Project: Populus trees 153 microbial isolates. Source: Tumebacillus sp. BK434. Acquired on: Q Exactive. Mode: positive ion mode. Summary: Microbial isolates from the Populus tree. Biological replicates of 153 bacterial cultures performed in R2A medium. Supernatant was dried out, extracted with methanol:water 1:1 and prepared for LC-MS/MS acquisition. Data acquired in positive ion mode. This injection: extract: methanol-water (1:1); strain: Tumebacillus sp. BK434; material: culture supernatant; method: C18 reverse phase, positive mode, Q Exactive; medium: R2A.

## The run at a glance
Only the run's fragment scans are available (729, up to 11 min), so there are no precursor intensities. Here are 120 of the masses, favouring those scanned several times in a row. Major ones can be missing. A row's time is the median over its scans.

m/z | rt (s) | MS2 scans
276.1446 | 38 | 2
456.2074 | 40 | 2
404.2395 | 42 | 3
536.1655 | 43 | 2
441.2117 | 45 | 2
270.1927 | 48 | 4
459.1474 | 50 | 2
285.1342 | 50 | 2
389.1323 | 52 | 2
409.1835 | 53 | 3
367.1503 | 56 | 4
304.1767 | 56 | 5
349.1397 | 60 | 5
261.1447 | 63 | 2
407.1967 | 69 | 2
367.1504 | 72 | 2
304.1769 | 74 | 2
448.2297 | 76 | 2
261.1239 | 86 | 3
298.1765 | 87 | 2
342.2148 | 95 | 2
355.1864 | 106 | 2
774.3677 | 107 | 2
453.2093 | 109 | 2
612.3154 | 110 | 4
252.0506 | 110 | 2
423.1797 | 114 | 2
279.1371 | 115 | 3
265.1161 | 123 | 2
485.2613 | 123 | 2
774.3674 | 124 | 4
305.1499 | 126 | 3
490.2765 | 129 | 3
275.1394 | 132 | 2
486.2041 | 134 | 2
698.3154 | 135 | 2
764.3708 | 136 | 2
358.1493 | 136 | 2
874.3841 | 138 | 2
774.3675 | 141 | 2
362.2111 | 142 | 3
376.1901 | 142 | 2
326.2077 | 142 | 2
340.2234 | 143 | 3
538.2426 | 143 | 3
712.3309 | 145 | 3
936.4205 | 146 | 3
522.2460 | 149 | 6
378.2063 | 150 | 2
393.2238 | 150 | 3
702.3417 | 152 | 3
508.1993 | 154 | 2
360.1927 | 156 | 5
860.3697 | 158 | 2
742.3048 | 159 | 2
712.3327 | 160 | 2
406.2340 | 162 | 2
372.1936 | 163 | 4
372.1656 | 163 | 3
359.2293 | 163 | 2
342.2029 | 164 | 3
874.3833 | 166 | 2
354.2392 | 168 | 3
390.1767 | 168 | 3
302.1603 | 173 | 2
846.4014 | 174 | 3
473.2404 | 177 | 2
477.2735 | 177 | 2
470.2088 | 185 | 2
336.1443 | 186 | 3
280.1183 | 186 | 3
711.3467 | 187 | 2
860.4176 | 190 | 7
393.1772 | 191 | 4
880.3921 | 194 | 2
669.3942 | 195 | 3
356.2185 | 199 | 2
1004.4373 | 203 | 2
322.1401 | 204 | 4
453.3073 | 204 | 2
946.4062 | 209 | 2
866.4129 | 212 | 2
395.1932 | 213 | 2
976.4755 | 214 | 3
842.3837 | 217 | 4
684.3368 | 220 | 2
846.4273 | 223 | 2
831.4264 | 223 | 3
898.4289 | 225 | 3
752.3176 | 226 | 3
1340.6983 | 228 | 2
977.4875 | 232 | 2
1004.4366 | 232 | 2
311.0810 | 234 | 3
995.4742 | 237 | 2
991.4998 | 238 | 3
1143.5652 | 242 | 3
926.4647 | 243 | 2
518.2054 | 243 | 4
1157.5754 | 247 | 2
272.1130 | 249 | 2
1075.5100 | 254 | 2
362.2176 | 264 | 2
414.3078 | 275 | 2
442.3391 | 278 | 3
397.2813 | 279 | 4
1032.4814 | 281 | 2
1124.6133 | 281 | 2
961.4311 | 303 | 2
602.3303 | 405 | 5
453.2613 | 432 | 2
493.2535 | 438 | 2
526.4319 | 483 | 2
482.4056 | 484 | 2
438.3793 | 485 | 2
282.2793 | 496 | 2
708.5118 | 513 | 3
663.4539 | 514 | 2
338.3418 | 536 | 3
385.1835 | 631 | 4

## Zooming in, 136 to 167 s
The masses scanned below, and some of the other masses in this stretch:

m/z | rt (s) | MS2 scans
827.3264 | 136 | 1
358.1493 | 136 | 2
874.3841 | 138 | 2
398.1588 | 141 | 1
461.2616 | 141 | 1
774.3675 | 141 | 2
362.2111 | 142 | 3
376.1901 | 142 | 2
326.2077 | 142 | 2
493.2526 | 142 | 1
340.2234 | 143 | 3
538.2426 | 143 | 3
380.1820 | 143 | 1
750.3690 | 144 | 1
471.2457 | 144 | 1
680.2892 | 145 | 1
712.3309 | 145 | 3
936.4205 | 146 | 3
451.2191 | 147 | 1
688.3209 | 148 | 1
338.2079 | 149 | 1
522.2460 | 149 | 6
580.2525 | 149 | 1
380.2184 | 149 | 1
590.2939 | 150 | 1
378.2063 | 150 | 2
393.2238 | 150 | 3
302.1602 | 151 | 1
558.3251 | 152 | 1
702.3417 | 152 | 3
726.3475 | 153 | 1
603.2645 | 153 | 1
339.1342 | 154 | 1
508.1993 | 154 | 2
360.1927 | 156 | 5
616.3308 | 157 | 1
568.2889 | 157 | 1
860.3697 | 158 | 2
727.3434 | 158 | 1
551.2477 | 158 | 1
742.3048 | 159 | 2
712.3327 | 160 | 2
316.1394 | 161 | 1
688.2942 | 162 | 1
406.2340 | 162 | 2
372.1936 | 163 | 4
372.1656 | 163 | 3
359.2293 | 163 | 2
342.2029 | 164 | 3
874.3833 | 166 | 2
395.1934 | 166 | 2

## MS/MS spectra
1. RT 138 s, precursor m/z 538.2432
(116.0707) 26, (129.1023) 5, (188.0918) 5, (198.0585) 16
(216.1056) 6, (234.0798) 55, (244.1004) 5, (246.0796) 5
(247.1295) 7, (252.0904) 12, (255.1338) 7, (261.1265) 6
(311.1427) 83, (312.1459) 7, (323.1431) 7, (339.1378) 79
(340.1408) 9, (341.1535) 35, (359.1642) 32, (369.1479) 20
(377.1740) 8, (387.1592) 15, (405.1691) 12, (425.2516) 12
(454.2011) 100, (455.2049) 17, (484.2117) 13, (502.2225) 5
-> Losses from the precursor: 3 H2O to 484.2117. Small ions: 116.0707 C5H10NO2+.

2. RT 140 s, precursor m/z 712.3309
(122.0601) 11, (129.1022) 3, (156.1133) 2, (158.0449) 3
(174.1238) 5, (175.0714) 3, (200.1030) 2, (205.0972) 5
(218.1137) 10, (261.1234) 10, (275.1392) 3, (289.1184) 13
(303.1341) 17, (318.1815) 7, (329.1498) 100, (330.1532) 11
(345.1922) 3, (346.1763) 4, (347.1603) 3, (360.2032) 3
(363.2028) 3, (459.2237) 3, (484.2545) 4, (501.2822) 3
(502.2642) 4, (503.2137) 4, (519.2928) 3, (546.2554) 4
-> Small ions: 174.1238 C7H16N3O2+, 122.0601 C7H8NO+.

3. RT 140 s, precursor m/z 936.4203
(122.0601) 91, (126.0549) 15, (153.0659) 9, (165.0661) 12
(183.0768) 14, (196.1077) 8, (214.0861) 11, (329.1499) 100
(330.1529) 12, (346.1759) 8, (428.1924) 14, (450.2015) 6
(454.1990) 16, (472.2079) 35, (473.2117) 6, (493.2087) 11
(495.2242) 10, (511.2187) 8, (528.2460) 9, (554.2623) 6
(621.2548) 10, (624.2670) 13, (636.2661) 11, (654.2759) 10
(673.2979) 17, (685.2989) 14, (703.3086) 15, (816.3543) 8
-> Small ions: 153.0659 C7H9N2O2+, 126.0549 C6H8NO2+, 122.0601 C7H8NO+.

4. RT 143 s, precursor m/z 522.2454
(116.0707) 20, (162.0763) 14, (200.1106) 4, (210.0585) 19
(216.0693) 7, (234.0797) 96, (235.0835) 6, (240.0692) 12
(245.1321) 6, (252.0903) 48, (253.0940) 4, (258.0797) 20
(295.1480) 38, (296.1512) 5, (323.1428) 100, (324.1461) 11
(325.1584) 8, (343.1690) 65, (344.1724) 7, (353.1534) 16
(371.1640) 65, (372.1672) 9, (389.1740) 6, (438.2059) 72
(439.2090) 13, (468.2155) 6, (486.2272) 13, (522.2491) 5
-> Small ions: 162.0763 C6H12NO4+, 116.0707 C5H10NO2+.

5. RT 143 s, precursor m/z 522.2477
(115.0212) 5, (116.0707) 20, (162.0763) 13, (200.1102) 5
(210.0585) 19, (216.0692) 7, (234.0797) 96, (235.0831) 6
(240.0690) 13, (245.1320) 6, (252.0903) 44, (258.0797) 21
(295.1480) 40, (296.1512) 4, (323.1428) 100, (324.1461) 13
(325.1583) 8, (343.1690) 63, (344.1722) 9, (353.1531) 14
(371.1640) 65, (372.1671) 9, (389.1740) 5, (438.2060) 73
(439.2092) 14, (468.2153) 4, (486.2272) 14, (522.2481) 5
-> Losses from the precursor: 2 H2O to 486.2272. Small ions: 162.0763 C6H12NO4+, 116.0707 C5H10NO2+.

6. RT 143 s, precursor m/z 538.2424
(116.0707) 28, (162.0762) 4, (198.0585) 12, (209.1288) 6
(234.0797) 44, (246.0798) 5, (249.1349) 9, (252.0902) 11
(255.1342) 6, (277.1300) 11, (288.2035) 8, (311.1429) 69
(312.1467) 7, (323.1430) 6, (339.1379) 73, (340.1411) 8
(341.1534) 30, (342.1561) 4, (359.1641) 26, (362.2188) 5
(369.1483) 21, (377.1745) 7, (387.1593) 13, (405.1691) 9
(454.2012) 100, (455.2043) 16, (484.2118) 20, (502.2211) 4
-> Losses from the precursor: 3 H2O to 484.2118. Small ions: 116.0707 C5H10NO2+.

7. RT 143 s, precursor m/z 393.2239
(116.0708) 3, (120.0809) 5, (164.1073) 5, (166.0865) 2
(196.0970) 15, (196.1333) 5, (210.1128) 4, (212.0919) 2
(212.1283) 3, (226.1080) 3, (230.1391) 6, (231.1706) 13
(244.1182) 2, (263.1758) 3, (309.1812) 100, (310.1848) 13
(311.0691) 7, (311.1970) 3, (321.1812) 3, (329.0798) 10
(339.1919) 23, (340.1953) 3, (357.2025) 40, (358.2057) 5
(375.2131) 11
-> Best ion formula, uncertain: C17H33N2O8+. Confidence 0.67.
Fragment ions: 375.2131 C17H31N2O7+; 357.2025 C17H29N2O6+; 339.1919 C17H27N2O5+; 309.1812 C16H25N2O4+; 231.1706 C11H23N2O3+; 230.1391 C11H20NO4+; 196.1333 C11H18NO2+; 196.0970 C10H14NO3+; 164.1073 C10H14NO+; 120.0809 C8H10N+

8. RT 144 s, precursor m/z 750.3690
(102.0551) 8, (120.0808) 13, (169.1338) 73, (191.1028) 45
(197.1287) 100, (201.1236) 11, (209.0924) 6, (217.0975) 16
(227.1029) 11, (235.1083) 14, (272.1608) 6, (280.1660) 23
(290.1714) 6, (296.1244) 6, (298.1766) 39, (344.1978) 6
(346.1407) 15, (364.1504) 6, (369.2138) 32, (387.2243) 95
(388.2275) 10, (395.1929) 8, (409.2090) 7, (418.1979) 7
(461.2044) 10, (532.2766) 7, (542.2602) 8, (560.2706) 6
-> Small ions: 169.1338 C9H17N2O+, 120.0808 C8H10N+, 102.0551 C4H8NO2+.

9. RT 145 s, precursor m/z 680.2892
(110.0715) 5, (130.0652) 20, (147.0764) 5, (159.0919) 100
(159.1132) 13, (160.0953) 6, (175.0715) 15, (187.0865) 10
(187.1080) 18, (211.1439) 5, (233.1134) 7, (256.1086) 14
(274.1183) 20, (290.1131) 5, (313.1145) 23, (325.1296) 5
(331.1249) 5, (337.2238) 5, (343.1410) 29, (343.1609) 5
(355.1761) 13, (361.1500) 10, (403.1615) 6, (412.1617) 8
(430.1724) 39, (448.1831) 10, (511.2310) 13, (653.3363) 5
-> Best ion formula, uncertain: C29H42N7O12+. Confidence 0.54.
Fragment ions: 343.1410 C17H19N4O4+; 337.2238 C17H29N4O3+; 313.1145 C12H17N4O6+; 290.1131 C14H16N3O4+; 274.1183 C14H16N3O3+; 256.1086 C14H14N3O2+; 233.1134 C9H17N2O5+; 211.1439 C11H19N2O2+; 187.1080 C8H15N2O3+; 187.0865 C11H11N2O+; 175.0715 C6H11N2O4+; 159.1132 C7H15N2O2+; 159.0919 C10H11N2+; 147.0764 C5H11N2O3+; 130.0652 C9H8N+; 110.0715 C5H8N3+

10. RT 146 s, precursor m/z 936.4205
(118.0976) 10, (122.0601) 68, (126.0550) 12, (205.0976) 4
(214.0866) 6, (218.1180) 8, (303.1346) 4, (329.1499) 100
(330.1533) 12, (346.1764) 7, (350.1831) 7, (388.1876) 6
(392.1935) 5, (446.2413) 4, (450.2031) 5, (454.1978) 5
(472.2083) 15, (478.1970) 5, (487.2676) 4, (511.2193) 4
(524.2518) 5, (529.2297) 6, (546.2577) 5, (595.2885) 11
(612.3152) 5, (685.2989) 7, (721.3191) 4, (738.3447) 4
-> Small ions: 126.0550 C6H8NO2+, 122.0601 C7H8NO+, 118.0976 C4H12N3O+.

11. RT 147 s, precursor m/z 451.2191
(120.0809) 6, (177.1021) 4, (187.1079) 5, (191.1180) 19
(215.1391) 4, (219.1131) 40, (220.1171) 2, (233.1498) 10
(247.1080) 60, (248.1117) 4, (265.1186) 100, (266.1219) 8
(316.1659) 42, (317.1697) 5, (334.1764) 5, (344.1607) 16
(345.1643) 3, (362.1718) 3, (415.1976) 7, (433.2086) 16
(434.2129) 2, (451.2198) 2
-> Best ion formula, uncertain: C21H31N4O7+. Confidence 0.84.
Fragment ions: 451.2198 C21H31N4O7+ (precursor); 433.2086 C21H29N4O6+; 415.1976 C21H27N4O5+; 344.1607 C18H22N3O4+; 334.1764 C17H24N3O4+; 316.1659 C17H22N3O3+; 265.1186 C13H17N2O4+; 247.1080 C13H15N2O3+; 233.1498 C10H21N2O4+; 219.1131 C12H15N2O2+; 191.1180 C11H15N2O+; 187.1079 C8H15N2O3+; 120.0809 C8H10N+

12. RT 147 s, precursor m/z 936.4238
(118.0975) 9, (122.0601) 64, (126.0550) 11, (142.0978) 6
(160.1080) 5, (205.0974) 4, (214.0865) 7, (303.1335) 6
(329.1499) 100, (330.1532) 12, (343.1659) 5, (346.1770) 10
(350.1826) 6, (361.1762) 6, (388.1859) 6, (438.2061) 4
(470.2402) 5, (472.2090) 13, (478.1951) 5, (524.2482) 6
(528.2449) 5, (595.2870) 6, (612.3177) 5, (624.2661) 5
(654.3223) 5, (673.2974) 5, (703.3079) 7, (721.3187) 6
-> Small ions: 142.0978 C6H12N3O+, 126.0550 C6H8NO2+, 122.0601 C7H8NO+, 118.0975 C4H12N3O+.

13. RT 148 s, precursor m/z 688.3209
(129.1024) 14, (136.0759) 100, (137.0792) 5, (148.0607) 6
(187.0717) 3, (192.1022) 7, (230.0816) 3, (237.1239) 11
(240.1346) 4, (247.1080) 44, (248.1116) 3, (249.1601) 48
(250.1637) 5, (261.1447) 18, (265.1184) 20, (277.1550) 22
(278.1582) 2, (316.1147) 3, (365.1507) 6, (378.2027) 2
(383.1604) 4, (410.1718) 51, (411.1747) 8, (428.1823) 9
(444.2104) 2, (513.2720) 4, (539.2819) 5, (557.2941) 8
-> Tentative formulas, best first: C36H47N3NaO9+ 0.51. The first would be C36H47N3O9 as [M+Na]+. If C36H47N3NaO9+: assigned product ions: 277.1550 C15H21N2O3+, 265.1184 C13H17N2O4+, 261.1447 C11H21N2O5+, 249.1601 C14H21N2O2+, 247.1080 C13H15N2O3+, 237.1239 C12H17N2O3+, 192.1022 C11H14NO2+, 148.0607 C5H10NO4+, 136.0759 C8H10NO+, 129.1024 C6H13N2O+.

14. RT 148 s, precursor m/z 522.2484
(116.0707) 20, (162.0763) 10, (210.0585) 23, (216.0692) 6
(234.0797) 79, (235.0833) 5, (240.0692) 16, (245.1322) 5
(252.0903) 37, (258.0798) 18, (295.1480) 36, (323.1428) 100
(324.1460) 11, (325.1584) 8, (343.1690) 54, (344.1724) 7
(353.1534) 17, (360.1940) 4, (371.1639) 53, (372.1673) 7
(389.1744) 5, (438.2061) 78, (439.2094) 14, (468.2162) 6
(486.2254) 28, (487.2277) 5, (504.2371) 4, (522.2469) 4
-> Small ions: 162.0763 C6H12NO4+, 116.0707 C5H10NO2+.

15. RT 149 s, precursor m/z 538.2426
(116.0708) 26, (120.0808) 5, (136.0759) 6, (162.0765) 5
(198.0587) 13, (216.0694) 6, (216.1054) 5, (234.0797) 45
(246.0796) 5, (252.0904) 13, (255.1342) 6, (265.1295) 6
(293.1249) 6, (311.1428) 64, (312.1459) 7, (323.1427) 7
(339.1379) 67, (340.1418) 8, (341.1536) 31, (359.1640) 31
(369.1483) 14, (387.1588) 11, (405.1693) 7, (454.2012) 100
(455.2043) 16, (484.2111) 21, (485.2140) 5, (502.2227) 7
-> Losses from the precursor: 3 H2O to 484.2111. Small ions: 162.0765 C6H12NO4+, 136.0759 C8H10NO+, 116.0708 C5H10NO2+.

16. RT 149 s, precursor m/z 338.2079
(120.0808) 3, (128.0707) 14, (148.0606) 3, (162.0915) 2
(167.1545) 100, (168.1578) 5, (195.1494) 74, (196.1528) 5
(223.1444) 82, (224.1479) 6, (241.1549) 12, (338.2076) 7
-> Likely formula C17H27N3O4 ([M+H]+, ion C17H28N3O4+). Confidence 0.89. Class: Carboxylic acids and derivatives.
Fragment ions: 338.2076 C17H28N3O4+ (precursor); 241.1549 C12H21N2O3+; 223.1444 C12H19N2O2+; 195.1494 C11H19N2O+; 167.1545 C10H19N2+; 128.0707 C6H10NO2+

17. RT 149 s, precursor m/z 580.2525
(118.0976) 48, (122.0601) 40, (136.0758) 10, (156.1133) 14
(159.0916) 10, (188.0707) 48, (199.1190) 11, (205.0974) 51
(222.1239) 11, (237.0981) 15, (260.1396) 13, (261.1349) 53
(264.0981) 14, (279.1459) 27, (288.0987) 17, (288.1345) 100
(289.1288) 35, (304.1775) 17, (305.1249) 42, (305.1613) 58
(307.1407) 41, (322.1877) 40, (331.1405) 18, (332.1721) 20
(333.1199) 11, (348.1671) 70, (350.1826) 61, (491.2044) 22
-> Small ions: 159.0916 C10H11N2+, 156.1133 C7H14N3O+, 136.0758 C8H10NO+, 122.0601 C7H8NO+, 118.0976 C4H12N3O+.

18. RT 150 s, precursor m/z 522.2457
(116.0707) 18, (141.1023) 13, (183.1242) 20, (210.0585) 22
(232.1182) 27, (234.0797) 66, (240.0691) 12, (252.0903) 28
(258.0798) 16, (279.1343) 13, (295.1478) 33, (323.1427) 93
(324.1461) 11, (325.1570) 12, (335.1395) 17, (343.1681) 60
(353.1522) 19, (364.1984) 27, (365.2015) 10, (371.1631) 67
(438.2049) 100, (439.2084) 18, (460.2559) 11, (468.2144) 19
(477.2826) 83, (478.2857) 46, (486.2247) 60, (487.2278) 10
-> Losses from the precursor: 2 H2O to 486.2247, 3 H2O to 468.2144. Small ions: 141.1023 C7H13N2O+, 116.0707 C5H10NO2+.

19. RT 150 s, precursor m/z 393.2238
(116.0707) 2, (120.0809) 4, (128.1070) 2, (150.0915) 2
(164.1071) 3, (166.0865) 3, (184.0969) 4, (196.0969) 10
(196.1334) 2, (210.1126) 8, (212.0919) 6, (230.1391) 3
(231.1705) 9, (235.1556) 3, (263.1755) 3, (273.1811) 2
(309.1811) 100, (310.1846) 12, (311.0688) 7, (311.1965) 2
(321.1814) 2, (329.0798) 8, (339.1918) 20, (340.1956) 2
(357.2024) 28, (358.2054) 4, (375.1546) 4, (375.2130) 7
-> Best ion formula, uncertain: C17H33N2O8+. Confidence 0.67.
Fragment ions: 375.2130 C17H31N2O7+; 357.2024 C17H29N2O6+; 339.1918 C17H27N2O5+; 309.1811 C16H25N2O4+; 231.1705 C11H23N2O3+; 212.0919 C10H14NO4+; 210.1126 C11H16NO3+; 196.0969 C10H14NO3+; 184.0969 C9H14NO3+; 120.0809 C8H10N+

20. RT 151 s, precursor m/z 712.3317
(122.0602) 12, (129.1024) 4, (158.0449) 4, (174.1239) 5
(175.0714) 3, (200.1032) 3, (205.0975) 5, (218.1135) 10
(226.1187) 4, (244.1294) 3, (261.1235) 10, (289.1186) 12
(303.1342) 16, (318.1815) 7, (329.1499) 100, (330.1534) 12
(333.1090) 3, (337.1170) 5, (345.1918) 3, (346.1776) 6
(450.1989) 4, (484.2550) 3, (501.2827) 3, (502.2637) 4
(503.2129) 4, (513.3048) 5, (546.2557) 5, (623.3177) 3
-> Small ions: 174.1239 C7H16N3O2+, 122.0602 C7H8NO+.

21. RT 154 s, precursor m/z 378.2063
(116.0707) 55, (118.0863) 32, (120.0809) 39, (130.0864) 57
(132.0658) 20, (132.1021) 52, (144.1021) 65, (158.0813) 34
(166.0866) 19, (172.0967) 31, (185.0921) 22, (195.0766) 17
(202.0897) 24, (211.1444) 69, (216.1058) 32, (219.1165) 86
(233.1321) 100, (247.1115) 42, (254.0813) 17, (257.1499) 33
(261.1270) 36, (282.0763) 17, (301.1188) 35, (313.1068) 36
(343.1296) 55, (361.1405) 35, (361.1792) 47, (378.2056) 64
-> Best ion formula, uncertain: C16H32N3O5S+. Confidence 0.54.
Fragment ions: 378.2056 C16H32N3O5S+ (precursor); 361.1792 C16H29N2O5S+; 261.1270 C11H21N2O3S+; 257.1499 C12H21N2O4+; 254.0813 C7H16N3O5S+; 247.1115 C10H19N2O3S+; 233.1321 C10H21N2O2S+; 219.1165 C9H19N2O2S+; 216.1058 C10H18NO2S+; 211.1444 C11H19N2O2+; 202.0897 C9H16NO2S+; 195.0766 C9H11N2O3+; 185.0921 C8H13N2O3+; 172.0967 C8H14NO3+; 166.0866 C9H12NO2+; 158.0813 C7H12NO3+; 144.1021 C7H14NO2+; 132.1021 C6H14NO2+; 132.0658 C5H10NO3+; 130.0864 C6H12NO2+; 120.0809 C8H10N+; 118.0863 C5H12NO2+; 116.0707 C5H10NO2+

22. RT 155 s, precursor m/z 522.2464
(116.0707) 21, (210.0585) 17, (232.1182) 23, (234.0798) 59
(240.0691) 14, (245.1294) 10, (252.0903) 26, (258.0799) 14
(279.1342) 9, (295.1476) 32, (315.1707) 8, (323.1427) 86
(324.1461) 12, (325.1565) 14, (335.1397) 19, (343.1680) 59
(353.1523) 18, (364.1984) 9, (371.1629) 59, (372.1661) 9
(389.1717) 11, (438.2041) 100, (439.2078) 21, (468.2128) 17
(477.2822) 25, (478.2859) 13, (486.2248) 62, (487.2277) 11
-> Losses from the precursor: 2 H2O to 486.2248. Small ions: 116.0707 C5H10NO2+.

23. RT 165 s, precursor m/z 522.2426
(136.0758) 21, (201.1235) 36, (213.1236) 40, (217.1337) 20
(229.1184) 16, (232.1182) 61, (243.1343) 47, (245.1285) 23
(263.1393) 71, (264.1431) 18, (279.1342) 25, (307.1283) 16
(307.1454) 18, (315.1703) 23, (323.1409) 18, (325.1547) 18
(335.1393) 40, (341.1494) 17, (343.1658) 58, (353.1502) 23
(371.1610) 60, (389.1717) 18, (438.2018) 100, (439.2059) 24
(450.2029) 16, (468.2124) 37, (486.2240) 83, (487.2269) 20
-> Losses from the precursor: 3 H2O to 468.2124. Small ions: 136.0758 C8H10NO+. Often a marker: 136.0758 (tyrosine immonium); isomers are possible.

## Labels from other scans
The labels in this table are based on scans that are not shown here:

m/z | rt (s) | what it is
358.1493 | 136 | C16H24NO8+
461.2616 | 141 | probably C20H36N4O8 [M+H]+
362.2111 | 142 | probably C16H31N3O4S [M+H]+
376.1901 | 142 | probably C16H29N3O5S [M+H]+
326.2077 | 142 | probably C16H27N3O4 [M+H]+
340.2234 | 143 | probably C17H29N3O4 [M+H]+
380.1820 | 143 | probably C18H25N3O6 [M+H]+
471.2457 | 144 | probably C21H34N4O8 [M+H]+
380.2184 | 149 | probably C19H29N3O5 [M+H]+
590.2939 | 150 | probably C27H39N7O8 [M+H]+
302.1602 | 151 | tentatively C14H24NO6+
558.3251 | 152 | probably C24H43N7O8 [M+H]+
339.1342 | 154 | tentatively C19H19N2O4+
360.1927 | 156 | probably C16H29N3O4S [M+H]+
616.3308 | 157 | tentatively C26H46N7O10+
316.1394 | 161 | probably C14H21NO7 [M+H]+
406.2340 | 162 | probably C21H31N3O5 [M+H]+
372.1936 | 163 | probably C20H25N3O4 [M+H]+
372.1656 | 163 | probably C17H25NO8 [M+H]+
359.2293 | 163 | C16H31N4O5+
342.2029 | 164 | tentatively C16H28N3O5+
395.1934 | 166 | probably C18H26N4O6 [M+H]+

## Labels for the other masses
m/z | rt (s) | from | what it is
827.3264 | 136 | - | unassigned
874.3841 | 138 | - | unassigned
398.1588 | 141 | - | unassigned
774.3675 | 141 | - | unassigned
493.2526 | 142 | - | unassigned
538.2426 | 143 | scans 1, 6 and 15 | unassigned
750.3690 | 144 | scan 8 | unassigned
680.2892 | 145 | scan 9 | tentatively C29H42N7O12+
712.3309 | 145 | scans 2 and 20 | unassigned
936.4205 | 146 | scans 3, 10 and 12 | unassigned
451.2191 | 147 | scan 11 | tentatively C21H31N4O7+
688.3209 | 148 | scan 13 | unassigned
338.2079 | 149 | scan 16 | probably C17H27N3O4 [M+H]+
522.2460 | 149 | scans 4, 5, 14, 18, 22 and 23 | unassigned
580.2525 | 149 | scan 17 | unassigned
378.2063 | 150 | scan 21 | tentatively C16H32N3O5S+
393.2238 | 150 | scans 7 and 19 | tentatively C17H33N2O8+
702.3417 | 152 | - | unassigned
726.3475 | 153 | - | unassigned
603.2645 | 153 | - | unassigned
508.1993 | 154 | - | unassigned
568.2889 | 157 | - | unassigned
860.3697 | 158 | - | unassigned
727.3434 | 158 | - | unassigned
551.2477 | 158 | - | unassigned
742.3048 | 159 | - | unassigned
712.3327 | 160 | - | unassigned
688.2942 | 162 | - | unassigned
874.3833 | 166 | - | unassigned